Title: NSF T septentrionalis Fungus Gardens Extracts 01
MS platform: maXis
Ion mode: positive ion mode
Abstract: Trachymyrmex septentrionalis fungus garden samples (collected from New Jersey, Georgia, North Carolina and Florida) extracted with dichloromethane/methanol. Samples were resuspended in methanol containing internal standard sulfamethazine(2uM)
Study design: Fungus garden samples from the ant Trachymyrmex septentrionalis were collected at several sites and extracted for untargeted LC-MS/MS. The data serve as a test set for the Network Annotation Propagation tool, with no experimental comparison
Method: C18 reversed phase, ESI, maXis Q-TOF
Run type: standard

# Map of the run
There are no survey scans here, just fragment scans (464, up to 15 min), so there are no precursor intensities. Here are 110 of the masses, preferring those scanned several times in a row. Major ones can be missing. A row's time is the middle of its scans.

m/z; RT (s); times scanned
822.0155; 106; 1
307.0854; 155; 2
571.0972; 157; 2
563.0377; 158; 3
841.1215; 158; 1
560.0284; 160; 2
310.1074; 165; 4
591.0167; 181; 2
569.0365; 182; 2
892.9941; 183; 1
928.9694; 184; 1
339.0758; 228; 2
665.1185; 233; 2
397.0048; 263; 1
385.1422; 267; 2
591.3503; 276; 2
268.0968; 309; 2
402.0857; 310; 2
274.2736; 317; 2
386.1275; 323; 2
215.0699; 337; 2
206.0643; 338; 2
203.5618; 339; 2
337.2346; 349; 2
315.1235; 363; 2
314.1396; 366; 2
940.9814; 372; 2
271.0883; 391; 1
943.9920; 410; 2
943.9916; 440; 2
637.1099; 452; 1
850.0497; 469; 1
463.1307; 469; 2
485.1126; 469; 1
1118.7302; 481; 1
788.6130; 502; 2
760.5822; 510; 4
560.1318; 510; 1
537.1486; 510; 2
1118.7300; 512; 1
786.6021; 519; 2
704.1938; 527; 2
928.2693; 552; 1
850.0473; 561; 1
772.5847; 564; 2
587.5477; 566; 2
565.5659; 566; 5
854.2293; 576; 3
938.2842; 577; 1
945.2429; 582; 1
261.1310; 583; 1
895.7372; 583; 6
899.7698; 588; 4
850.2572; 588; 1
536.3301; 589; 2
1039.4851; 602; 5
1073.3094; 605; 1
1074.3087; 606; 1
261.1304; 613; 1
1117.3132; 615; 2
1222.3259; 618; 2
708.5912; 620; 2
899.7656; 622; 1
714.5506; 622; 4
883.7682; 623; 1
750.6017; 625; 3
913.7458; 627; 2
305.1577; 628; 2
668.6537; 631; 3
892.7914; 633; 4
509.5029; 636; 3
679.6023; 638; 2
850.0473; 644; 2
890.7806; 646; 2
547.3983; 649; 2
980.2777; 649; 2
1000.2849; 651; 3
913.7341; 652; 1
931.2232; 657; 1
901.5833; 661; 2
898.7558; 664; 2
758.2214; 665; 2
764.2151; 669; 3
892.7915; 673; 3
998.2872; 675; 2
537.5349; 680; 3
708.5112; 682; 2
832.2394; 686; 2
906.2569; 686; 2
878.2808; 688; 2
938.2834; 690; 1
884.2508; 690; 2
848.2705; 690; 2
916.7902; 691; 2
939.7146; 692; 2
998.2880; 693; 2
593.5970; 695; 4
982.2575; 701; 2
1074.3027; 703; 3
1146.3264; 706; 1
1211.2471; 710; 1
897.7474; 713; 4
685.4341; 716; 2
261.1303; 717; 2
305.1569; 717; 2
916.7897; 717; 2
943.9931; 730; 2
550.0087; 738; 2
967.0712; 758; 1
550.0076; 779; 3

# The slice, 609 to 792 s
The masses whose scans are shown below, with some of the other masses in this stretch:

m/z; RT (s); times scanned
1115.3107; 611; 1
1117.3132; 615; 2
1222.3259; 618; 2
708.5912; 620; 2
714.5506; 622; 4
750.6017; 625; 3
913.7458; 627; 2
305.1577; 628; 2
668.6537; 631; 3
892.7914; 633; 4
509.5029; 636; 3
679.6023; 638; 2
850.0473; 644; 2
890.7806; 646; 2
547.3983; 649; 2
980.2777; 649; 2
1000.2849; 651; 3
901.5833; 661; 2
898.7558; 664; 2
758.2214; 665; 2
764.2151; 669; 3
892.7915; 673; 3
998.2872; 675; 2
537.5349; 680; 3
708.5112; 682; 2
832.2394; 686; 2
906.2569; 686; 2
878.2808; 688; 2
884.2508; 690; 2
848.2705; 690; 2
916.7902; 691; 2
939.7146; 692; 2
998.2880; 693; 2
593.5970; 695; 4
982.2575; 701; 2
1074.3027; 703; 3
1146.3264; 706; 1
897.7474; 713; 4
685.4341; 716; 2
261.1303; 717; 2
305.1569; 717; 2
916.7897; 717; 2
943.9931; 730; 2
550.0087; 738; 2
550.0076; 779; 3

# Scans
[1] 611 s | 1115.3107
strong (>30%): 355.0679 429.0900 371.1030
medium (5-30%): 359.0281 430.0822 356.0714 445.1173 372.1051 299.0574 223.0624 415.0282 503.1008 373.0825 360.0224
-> Likely siloxane background ion. Estimated probability 0.95.

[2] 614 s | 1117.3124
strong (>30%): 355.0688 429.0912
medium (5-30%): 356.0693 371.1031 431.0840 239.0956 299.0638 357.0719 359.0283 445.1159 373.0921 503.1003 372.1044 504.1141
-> Likely siloxane background ion. Estimated probability 0.95.

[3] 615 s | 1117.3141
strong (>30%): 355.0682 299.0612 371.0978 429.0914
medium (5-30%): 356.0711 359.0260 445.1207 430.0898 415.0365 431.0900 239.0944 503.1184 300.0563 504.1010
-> Likely siloxane background ion. Estimated probability 0.95.

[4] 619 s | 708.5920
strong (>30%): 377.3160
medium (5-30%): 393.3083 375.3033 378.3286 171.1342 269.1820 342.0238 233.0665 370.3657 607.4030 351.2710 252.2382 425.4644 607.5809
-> Tentative composition C46H78NO4+. This scan alone may not settle the call. Some main peaks are unassigned, so the spectrum may be mixed.

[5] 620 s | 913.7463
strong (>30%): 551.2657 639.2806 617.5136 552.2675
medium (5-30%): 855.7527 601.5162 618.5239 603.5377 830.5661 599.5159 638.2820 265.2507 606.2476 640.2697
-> Tentative composition C55H102NaO8+. Another ion of the same compound would help confirm this. Some main peaks are unassigned, so the spectrum may be mixed.

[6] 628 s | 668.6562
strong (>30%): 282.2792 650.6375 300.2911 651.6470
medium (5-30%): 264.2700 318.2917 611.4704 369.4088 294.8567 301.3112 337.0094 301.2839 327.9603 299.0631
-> Tentatively the lipid Cer 42:0;O3 (C42H85NO4, [M+H]+).

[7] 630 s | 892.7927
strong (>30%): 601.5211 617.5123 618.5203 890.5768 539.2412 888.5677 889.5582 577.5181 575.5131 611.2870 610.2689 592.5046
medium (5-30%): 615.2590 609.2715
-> Tentative composition C55H106NO7+. This scan alone may not settle the call. Some main peaks are unassigned, so the spectrum may be mixed.

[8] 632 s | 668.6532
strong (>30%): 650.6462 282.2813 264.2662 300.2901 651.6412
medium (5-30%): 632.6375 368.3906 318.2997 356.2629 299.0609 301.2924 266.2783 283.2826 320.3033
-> The ion is C42H86NO4+. This scan alone may not settle the call.

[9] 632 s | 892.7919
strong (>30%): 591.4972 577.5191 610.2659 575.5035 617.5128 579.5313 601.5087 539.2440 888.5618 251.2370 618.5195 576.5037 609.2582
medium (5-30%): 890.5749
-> Tentative composition C55H106NO7+. This scan alone may not settle the call.

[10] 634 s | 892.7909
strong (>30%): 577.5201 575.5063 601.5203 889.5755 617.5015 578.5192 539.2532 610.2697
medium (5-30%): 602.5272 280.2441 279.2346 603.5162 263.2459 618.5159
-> Tentative composition C55H106NO7+. This scan alone may not settle the call. Some main peaks are unassigned, so the spectrum may be mixed.

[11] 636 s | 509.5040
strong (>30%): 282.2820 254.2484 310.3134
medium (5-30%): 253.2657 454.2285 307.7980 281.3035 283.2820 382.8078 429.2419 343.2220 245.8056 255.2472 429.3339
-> Tentative composition C32H65N2O2+. This scan alone may not settle the call.

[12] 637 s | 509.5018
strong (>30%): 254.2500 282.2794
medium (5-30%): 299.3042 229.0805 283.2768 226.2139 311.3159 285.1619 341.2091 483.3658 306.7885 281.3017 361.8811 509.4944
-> Tentative composition C32H65N2O2+. This scan alone may not settle the call.

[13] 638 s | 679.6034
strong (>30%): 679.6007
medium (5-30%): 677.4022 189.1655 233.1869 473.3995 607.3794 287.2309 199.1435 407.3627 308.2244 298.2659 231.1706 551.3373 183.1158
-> Tentative composition C46H79O3+. This scan alone may not settle the call.

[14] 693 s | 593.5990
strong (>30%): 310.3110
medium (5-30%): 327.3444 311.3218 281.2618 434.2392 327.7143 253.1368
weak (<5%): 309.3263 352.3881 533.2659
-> Ion C38H77N2O2+, likely [M+H]+ of C38H76N2O2; structure open. This scan alone may not settle the call. Estimated probability 0.80.
Structure candidates for C38H76N2O2 [M+H]+, most likely first: CCCCCCCCCCCCCCCCCC(=O)NCCNC(=O)CCCCCCCCCCCCCCCCC: 35%; CC(C)CCCCCCCCCCCCCCC(=O)NCCNC(=O)CCCCCCCCCCCCCCC(C)C: 4%; none of these: 61%
Annotated peaks: m/z 310.3110 C20H40NO+; m/z 309.3263 C20H41N2+

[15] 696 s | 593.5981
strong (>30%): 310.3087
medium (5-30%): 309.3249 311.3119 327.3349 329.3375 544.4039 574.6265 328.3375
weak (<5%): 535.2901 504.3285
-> Ion C38H77N2O2+, likely [M+H]+ of C38H76N2O2; structure open. This scan alone may not settle the call. Estimated probability 0.81.
Structure candidates for C38H76N2O2 [M+H]+, most likely first: CCCCCCCCCCCCCCCCCC(=O)NCCNC(=O)CCCCCCCCCCCCCCCCC: 35%; CC(C)CCCCCCCCCCCCCCC(=O)NCCNC(=O)CCCCCCCCCCCCCCC(C)C: 4%; none of these: 61%
Annotated peaks: m/z 310.3087 C20H40NO+; m/z 309.3249 C20H41N2+

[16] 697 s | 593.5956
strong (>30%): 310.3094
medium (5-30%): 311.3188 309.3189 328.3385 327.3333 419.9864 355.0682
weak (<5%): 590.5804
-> Ion C38H77N2O2+, likely [M+H]+ of C38H76N2O2; structure open. This scan alone may not settle the call. Estimated probability 0.81.
Structure candidates for C38H76N2O2 [M+H]+, most likely first: CCCCCCCCCCCCCCCCCC(=O)NCCNC(=O)CCCCCCCCCCCCCCCCC: 35%; CC(C)CCCCCCCCCCCCCCC(=O)NCCNC(=O)CCCCCCCCCCCCCCC(C)C: 4%; none of these: 61%
Annotated peaks: m/z 310.3094 C20H40NO+

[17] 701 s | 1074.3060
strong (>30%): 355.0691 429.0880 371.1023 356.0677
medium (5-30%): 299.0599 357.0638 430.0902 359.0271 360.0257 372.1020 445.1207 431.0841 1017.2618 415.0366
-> Likely siloxane background ion. Estimated probability 0.95.

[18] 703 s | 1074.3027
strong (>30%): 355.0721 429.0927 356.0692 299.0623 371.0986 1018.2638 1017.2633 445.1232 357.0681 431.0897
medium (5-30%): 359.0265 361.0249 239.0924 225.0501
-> Likely siloxane background ion. Estimated probability 0.95.

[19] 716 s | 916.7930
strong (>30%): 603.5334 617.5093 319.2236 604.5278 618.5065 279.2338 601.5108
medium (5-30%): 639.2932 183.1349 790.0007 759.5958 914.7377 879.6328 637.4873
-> Tentative composition C57H106NO7+.

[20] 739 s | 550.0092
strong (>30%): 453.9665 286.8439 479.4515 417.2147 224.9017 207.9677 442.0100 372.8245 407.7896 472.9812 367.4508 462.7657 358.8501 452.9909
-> Likely inorganic or metal-containing ion. Estimated probability 0.65.

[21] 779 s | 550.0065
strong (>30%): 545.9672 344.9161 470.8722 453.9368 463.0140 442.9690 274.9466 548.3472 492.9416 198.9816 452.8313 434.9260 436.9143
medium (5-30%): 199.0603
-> Likely inorganic or metal-containing ion. Estimated probability 0.65.

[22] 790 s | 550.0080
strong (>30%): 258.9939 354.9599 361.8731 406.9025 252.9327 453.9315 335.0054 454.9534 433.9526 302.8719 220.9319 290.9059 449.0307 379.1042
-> Likely inorganic or metal-containing ion. Estimated probability 0.65.

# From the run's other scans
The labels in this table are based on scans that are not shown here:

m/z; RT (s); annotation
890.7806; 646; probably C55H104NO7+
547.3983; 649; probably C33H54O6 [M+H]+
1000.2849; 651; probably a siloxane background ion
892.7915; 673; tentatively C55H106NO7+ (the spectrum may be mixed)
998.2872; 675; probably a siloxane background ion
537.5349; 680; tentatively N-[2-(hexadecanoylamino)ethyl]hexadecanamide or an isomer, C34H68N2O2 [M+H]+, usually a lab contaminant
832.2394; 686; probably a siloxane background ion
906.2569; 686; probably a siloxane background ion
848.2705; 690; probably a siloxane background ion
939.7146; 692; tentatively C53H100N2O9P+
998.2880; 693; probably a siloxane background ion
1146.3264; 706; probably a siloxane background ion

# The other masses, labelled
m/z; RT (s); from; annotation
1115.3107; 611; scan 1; probably a siloxane background ion
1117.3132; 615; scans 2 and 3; probably a siloxane background ion
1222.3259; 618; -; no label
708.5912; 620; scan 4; tentatively C46H78NO4+ (the spectrum may be mixed)
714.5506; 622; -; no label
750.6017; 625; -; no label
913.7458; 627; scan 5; tentatively C55H102NaO8+ (the spectrum may be mixed)
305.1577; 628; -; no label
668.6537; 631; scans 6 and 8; tentatively Cer 42:0;O3, C42H85NO4 [M+H]+
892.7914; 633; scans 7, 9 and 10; tentatively C55H106NO7+ (the spectrum may be mixed)
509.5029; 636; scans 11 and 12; tentatively C32H65N2O2+
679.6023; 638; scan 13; tentatively C46H79O3+
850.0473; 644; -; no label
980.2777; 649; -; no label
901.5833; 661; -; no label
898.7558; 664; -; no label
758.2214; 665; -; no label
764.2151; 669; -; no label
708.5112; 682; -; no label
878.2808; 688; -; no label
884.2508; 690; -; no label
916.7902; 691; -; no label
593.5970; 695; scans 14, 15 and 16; probably C38H76N2O2 [M+H]+
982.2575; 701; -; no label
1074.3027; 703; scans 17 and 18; probably a siloxane background ion
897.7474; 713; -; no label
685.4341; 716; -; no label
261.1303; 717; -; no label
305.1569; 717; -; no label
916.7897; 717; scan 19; tentatively C57H106NO7+
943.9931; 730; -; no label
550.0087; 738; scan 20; probably an inorganic or metal-containing ion
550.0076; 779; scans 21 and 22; probably an inorganic or metal-containing ion